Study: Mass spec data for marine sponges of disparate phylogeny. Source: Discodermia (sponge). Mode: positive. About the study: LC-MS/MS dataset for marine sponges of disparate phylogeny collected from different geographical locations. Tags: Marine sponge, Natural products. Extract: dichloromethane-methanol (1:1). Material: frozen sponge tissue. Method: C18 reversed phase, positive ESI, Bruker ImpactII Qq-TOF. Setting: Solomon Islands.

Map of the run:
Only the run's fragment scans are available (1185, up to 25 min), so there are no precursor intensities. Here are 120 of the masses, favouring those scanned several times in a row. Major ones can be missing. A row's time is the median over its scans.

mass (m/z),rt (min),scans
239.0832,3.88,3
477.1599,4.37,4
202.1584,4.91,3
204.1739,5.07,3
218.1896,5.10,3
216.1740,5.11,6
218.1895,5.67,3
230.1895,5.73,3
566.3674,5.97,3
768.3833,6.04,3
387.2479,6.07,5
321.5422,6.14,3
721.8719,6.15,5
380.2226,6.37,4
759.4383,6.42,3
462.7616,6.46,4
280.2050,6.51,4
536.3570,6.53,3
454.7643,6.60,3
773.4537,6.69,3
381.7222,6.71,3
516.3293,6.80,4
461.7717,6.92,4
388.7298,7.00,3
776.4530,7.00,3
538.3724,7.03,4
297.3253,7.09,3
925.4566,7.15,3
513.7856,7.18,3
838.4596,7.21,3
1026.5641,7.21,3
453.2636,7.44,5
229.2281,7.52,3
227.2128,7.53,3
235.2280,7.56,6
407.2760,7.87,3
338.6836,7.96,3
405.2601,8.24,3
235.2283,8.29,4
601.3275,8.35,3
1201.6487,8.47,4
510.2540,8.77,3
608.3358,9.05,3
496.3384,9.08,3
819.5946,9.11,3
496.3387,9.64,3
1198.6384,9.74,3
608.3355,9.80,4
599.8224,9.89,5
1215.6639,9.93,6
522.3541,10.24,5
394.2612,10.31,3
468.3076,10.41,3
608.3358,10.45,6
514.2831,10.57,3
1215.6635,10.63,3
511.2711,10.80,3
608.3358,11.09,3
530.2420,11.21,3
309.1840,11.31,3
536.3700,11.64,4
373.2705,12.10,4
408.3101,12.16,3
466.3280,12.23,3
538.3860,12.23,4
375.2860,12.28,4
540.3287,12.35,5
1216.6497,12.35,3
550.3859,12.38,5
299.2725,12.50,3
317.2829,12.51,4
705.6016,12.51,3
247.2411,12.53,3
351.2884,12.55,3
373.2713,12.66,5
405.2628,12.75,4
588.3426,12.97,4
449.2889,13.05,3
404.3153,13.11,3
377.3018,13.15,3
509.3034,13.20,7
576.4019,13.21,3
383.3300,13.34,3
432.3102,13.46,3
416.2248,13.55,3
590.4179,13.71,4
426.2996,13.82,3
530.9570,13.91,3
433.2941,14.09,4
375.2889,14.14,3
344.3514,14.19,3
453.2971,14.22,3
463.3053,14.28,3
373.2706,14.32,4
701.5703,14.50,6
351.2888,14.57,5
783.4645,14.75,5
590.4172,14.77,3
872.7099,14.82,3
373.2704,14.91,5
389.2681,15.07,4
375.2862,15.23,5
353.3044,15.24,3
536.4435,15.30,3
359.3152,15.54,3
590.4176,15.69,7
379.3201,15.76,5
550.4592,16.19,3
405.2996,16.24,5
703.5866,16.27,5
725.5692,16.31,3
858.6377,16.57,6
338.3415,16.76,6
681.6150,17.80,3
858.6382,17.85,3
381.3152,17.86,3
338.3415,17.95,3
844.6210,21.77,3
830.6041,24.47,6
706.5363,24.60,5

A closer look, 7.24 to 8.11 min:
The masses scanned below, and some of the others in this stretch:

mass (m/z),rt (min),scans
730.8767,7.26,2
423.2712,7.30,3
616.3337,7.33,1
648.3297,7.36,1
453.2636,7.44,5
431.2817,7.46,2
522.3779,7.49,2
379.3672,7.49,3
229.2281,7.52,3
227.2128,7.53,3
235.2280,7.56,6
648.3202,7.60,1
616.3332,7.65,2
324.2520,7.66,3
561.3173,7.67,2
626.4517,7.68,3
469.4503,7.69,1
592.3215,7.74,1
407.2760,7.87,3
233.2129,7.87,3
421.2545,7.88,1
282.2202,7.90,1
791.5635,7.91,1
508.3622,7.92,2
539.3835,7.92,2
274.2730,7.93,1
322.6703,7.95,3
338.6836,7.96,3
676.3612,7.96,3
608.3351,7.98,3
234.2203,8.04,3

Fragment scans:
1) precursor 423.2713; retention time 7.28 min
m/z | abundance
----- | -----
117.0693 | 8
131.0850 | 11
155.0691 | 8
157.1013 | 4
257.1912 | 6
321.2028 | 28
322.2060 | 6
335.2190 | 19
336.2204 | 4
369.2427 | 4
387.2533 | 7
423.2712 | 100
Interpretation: Ion formula probably C22H40NaO6+. Confidence 0.67.
Peaks: m/z 423.2712 C22H40NaO6+ (precursor); m/z 321.2028 C17H30NaO4+; m/z 157.1013 C12H13+; m/z 155.0691 C8H11O3+; m/z 131.0850 C10H11+; m/z 117.0693 C9H9+

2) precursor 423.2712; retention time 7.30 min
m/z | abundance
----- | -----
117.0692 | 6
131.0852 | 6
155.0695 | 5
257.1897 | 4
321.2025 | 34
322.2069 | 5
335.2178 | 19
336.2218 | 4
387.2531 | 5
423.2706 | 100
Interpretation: Ion formula probably C22H40NaO6+. Confidence 0.67.
Peaks: m/z 423.2706 C22H40NaO6+ (precursor); m/z 335.2178 C18H32NaO4+; m/z 321.2025 C17H30NaO4+; m/z 155.0695 C8H11O3+; m/z 131.0852 C10H11+; m/z 117.0692 C9H9+

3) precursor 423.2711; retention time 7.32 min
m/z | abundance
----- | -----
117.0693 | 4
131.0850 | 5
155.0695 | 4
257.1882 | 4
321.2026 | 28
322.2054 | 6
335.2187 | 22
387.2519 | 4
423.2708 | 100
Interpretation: Ion formula probably C22H40NaO6+. Confidence 0.67.
Peaks: m/z 423.2708 C22H40NaO6+ (precursor); m/z 335.2187 C18H32NaO4+; m/z 321.2026 C17H30NaO4+; m/z 155.0695 C8H11O3+; m/z 131.0850 C10H11+; m/z 117.0693 C9H9+

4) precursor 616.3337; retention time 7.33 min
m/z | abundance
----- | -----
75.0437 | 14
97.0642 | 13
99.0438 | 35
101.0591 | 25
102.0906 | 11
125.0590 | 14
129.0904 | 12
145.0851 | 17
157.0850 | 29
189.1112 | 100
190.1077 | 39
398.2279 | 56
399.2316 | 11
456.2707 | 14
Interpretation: Small ions: 157.0850 C8H13O3+, 145.0851 C7H13O3+, 129.0904 C7H13O2+, 125.0590 C7H9O2+, 101.0591 C5H9O2+, 99.0438 C5H7O2+, 97.0642 C6H9O+, 75.0437 C3H7O2+.

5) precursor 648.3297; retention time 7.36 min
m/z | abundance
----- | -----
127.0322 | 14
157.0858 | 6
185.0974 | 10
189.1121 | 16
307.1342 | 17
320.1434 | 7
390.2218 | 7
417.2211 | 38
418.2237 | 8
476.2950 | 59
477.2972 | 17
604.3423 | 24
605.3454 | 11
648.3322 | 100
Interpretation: Small ions: 157.0858 C8H13O3+.

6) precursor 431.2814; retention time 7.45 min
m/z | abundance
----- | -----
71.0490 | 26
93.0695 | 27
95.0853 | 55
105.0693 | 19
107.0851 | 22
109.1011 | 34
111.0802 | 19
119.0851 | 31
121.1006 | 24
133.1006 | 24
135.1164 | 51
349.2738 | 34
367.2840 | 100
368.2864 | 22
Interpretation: Small ions: 135.1164 C10H15+, 133.1006 C10H13+, 121.1006 C9H13+, 119.0851 C9H11+, 111.0802 C7H11O+, 109.1011 C8H13+, 107.0851 C8H11+, 105.0693 C8H9+, 95.0853 C7H11+, 93.0695 C7H9+, 71.0490 C4H7O+. Ranked ion formulas (unconfirmed): C23H43O5S+ 0.39.

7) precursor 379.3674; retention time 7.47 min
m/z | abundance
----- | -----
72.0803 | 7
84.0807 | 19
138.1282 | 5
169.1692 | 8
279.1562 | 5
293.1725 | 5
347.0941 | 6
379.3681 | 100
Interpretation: The ion is C24H47N2O+. Confidence 0.99.
Peaks: m/z 379.3681 C24H47N2O+ (precursor); m/z 169.1692 C10H21N2+; m/z 138.1282 C9H16N+; m/z 84.0807 C5H10N+; m/z 72.0803 C4H10N+

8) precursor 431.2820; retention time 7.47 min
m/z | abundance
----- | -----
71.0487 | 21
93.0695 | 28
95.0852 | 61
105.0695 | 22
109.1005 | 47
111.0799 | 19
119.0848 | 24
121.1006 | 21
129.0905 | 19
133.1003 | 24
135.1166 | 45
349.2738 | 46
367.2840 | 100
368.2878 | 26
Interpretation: Small ions: 135.1166 C10H15+, 133.1003 C10H13+, 129.0905 C7H13O2+, 121.1006 C9H13+, 119.0848 C9H11+, 111.0799 C7H11O+, 109.1005 C8H13+, 105.0695 C8H9+, 95.0852 C7H11+, 93.0695 C7H9+, 71.0487 C4H7O+. Ranked ion formulas (unconfirmed): C23H43O5S+ 0.37.

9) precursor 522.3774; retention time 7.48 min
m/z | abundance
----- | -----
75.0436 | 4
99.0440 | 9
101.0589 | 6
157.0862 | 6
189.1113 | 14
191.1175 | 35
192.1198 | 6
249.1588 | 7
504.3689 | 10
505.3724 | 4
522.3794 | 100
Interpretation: Ion formula probably C30H52NO6+. A better scan would help confirm this.

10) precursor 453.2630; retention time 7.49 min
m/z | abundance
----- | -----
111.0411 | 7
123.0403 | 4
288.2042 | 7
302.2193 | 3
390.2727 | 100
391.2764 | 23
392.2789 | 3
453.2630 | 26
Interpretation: Unknown.

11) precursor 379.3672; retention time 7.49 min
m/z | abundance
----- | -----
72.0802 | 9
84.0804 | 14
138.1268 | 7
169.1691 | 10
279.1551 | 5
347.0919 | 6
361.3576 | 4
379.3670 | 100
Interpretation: C24H47N2O+; most likely C24H46N2O as [M+H]+. No structure assigned. Confidence 0.70.
Peaks: m/z 379.3670 C24H47N2O+ (precursor); m/z 361.3576 C24H45N2+; m/z 169.1691 C10H21N2+; m/z 138.1268 C9H16N+; m/z 84.0804 C5H10N+; m/z 72.0802 C4H10N+

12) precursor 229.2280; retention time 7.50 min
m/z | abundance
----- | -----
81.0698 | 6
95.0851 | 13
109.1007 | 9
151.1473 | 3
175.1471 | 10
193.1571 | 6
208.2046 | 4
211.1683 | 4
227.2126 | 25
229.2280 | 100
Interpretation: No annotation.

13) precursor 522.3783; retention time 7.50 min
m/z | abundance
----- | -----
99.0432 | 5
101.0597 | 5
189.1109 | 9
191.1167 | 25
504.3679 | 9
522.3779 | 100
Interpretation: Ion formula probably C30H52NO6+. A better scan would help confirm this. Confidence 0.81.
Peaks: m/z 522.3779 C30H52NO6+ (precursor); m/z 504.3679 C30H50NO5+; m/z 189.1109 C9H17O4+; m/z 101.0597 C5H9O2+; m/z 99.0432 C5H7O2+
Candidates for C30H48O6 [M+NH4]+, with the chance of each: CC12CCC(C(C)(C)O)(OCC34CCC56CC57CCC(O)C(C)(C)C7CCC6C3(C)C(O)C(O)C14)O2 0.13; CC1C(O)C2OC3(OC2C(C)(C)O)C1C1(C)CCC24CC25CCC(O)C(C)(C)C5CCC4C1(C)C3O 0.05; CC1CC2OC3(CC4(C)C5C(O)C(O)C6C(C)(C)C(O)CCC67CC57CCC4(C)C13)OC2C(C)(C)O 0.03; something else 0.79

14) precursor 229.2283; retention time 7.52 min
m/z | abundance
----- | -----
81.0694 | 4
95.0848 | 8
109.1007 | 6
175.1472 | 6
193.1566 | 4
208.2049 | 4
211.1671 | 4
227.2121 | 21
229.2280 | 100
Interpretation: Unknown.

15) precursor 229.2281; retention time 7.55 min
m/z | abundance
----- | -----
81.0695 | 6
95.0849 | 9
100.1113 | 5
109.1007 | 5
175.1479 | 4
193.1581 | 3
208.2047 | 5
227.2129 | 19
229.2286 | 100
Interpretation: Small ions: 100.1113 C6H14N+.

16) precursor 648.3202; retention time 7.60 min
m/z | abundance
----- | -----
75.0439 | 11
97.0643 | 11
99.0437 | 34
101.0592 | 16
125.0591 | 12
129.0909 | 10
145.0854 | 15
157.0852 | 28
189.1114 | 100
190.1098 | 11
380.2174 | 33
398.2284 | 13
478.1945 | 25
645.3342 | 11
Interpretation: Small ions: 157.0852 C8H13O3+, 145.0854 C7H13O3+, 129.0909 C7H13O2+, 125.0591 C7H9O2+, 101.0592 C5H9O2+, 99.0437 C5H7O2+, 97.0643 C6H9O+, 75.0439 C3H7O2+.

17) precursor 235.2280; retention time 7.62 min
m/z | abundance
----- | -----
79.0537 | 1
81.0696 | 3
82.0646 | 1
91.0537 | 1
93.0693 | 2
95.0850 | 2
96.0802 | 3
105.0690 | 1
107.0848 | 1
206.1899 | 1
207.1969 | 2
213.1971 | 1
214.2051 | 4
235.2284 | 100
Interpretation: Precursor loses C2H4 to 207.1969.

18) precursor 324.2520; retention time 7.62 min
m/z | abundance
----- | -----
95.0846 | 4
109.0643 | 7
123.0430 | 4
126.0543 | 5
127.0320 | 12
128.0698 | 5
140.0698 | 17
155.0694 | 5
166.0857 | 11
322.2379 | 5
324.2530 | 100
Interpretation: Ion formula probably C19H34NO3+. Confidence 0.66.
Peaks: m/z 324.2530 C19H34NO3+ (precursor); m/z 166.0857 C9H12NO2+; m/z 155.0694 C8H11O3+; m/z 140.0698 C7H10NO2+; m/z 128.0698 C6H10NO2+; m/z 126.0543 C6H8NO2+; m/z 123.0430 C7H7O2+; m/z 109.0643 C7H9O+; m/z 95.0846 C7H11+

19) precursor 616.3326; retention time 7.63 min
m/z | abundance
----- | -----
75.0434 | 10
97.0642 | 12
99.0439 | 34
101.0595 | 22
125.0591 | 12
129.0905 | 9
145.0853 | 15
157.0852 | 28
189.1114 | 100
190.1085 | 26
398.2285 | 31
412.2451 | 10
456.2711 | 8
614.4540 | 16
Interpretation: Small ions: 157.0852 C8H13O3+, 145.0853 C7H13O3+, 129.0905 C7H13O2+, 125.0591 C7H9O2+, 101.0595 C5H9O2+, 99.0439 C5H7O2+, 97.0642 C6H9O+, 75.0434 C3H7O2+.

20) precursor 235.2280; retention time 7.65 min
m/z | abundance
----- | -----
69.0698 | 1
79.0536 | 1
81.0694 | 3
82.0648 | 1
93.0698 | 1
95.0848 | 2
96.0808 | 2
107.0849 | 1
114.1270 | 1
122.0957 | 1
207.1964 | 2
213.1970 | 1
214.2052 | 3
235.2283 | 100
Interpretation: Precursor loses C2H4 to 207.1964.

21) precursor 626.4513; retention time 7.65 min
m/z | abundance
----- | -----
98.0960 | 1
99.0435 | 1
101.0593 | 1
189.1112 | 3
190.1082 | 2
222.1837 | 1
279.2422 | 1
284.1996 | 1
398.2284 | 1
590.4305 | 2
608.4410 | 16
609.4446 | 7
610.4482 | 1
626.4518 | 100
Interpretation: Ion formula probably C37H60N3O5+. Confidence 0.70.
Peaks: m/z 626.4518 C37H60N3O5+ (precursor); m/z 608.4410 C37H58N3O4+; m/z 590.4305 C37H56N3O3+; m/z 284.1996 C19H26NO+; m/z 279.2422 C17H31N2O+; m/z 222.1837 C14H24NO+; m/z 189.1112 C9H17O4+; m/z 101.0593 C5H9O2+; m/z 99.0435 C5H7O2+; m/z 98.0960 C6H12N+
Candidates for C37H59N3O5 [M+H]+, with the chance of each: CCCCCC1C=CC(CCCCCC(C(=O)O)C(O)CCC2(O)CC(CC3=CCNC(N)=C3)CC2CC2=NC=CC2)C(O)C1 (in silico) 0.14; CCCCCC1C=CC(CCCCCC(C(=O)O)C(O)C2C=CC3C(Cc4ccnc(N)c4)C(CNCC)CC3(O)C2)C(O)C1 0.03; something else 0.83

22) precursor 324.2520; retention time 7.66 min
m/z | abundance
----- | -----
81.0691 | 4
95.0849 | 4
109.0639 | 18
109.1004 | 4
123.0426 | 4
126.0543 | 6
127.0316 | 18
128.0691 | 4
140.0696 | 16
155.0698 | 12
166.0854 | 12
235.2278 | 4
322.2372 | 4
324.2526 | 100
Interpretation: Ion formula probably C19H34NO3+. Confidence 0.66.
Peaks: m/z 324.2526 C19H34NO3+ (precursor); m/z 166.0854 C9H12NO2+; m/z 155.0698 C8H11O3+; m/z 140.0696 C7H10NO2+; m/z 128.0691 C6H10NO2+; m/z 126.0543 C6H8NO2+; m/z 123.0426 C7H7O2+; m/z 109.1004 C8H13+; m/z 109.0639 C7H9O+; m/z 95.0849 C7H11+; m/z 81.0691 C6H9+

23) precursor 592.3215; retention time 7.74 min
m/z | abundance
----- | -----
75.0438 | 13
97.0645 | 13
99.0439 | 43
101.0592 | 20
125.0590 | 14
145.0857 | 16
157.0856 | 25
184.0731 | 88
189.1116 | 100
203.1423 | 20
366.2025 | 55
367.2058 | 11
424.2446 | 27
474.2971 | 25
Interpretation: Small ions: 157.0856 C8H13O3+, 145.0857 C7H13O3+, 125.0590 C7H9O2+, 101.0592 C5H9O2+, 99.0439 C5H7O2+, 97.0645 C6H9O+, 75.0438 C3H7O2+.

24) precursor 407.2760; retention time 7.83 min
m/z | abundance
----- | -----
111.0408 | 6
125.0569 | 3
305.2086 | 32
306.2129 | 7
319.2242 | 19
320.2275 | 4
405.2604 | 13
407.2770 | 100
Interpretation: C22H40NaO5+; most likely C22H40O5 as [M+Na]+. No structure assigned. Confidence 0.95.
Peaks: m/z 407.2770 C22H40NaO5+ (precursor); m/z 319.2242 C18H32NaO3+; m/z 305.2086 C17H30NaO3+; m/z 125.0569 C5H10NaO2+; m/z 111.0408 C4H8NaO2+

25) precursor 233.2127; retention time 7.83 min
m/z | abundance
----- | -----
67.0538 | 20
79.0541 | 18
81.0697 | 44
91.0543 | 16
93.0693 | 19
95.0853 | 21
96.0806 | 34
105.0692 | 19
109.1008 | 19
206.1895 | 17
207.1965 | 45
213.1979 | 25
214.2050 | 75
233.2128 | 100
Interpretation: No confident match or formula.

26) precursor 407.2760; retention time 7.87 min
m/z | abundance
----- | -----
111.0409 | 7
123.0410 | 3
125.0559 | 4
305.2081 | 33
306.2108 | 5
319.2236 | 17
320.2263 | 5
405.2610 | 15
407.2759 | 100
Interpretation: C22H40NaO5+; most likely C22H40O5 as [M+Na]+. No structure assigned. Confidence 0.95.
Peaks: m/z 407.2759 C22H40NaO5+ (precursor); m/z 319.2236 C18H32NaO3+; m/z 305.2081 C17H30NaO3+; m/z 125.0559 C5H10NaO2+; m/z 123.0410 C5H8NaO2+; m/z 111.0409 C4H8NaO2+

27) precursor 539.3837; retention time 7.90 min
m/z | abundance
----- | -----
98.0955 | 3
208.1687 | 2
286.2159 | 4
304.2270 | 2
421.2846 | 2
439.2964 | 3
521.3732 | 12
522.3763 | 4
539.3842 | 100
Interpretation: C33H51N2O4+; most likely C33H50N2O4 as [M+H]+. No structure assigned. Confidence 0.74.
Peaks: m/z 539.3842 C33H51N2O4+ (precursor); m/z 521.3732 C33H49N2O3+; m/z 439.2964 C32H39O+; m/z 421.2846 C27H37N2O2+; m/z 304.2270 C19H30NO2+; m/z 286.2159 C19H28NO+; m/z 208.1687 C13H22NO+; m/z 98.0955 C6H12N+

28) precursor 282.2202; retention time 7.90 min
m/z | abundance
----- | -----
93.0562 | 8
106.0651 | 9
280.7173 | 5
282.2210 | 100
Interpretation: C20H28N+; most likely C20H27N as [M+H]+. No structure assigned. Confidence 0.85. Likely class: Pyridines and derivatives. A better scan would help confirm this.
Peaks: m/z 282.2210 C20H28N+ (precursor); m/z 106.0651 C7H8N+; m/z 93.0562 C6H7N+•

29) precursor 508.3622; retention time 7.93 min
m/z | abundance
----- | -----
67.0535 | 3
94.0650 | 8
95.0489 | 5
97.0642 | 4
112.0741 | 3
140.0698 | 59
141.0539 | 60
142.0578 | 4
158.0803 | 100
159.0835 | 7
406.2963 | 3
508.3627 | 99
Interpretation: Small ions: 158.0803 C7H12NO3+, 141.0539 C7H9O3+, 140.0698 C7H10NO2+, 94.0650 C6H8N+.

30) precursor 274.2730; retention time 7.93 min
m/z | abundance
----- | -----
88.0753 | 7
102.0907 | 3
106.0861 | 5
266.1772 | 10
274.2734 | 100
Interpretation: The ion is C16H36NO2+. Confidence 1.00.
Peaks: m/z 274.2734 C16H36NO2+ (precursor); m/z 106.0861 C4H12NO2+; m/z 102.0907 C5H12NO+; m/z 88.0753 C4H10NO+

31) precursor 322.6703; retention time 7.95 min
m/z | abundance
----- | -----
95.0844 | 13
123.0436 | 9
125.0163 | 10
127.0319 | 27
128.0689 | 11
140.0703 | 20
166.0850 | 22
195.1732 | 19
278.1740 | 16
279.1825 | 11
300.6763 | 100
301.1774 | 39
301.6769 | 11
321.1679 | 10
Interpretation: Not annotated.

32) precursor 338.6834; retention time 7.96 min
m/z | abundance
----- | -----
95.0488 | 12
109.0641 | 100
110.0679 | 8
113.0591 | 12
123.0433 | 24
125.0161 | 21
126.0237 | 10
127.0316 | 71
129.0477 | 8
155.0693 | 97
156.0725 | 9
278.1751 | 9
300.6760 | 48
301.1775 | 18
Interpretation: Small ions: 123.0433 C7H7O2+, 113.0591 C6H9O2+, 109.0641 C7H9O+, 95.0488 C6H7O+.

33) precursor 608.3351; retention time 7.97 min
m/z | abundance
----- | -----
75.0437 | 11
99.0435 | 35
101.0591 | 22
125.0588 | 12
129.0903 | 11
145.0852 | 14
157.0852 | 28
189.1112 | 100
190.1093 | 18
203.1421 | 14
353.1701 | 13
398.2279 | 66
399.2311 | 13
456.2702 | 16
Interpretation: Small ions: 157.0852 C8H13O3+, 145.0852 C7H13O3+, 129.0903 C7H13O2+, 101.0591 C5H9O2+, 99.0435 C5H7O2+, 75.0437 C3H7O2+.

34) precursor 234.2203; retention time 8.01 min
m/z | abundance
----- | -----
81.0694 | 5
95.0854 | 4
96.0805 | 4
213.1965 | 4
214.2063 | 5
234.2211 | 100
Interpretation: C16H28N+; most likely C16H27N as [M+H]+. No structure assigned. Confidence 0.75.
Peaks: m/z 234.2211 C16H28N+ (precursor); m/z 96.0805 C6H10N+; m/z 95.0854 C7H11+; m/z 81.0694 C6H9+

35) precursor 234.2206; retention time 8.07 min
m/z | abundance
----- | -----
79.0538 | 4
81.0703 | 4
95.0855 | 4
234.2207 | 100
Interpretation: The ion is C16H28N+. Confidence 0.99.
Peaks: m/z 234.2207 C16H28N+ (precursor); m/z 95.0855 C7H11+; m/z 81.0703 C6H9+; m/z 79.0538 C6H7+

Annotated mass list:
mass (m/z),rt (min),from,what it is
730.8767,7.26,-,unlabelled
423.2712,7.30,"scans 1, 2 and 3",tentatively C22H40NaO6+
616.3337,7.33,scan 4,unlabelled
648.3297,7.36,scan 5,unlabelled
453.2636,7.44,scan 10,unlabelled
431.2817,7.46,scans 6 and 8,unlabelled
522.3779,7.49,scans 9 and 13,tentatively C30H52NO6+
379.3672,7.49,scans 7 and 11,probably C24H46N2O [M+H]+
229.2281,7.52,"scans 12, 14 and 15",unlabelled
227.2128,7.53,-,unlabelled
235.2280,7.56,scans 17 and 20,unlabelled
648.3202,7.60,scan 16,unlabelled
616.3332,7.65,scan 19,unlabelled
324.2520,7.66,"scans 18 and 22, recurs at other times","tentatively C19H34NO3+ (perhaps background, or a peak's tail)"
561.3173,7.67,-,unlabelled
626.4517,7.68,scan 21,tentatively C37H60N3O5+
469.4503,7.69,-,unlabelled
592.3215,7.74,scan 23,unlabelled
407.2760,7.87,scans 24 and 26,probably C22H40O5 [M+Na]+
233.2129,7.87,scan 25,unlabelled
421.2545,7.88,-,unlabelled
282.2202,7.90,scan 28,probably C20H27N [M+H]+
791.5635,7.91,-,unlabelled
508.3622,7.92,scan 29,unlabelled
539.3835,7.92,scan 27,probably C33H50N2O4 [M+H]+
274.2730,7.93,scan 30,C16H36NO2+
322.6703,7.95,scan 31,unlabelled
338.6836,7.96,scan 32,unlabelled
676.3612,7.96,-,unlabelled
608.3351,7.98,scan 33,unlabelled
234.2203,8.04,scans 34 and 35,probably C16H27N [M+H]+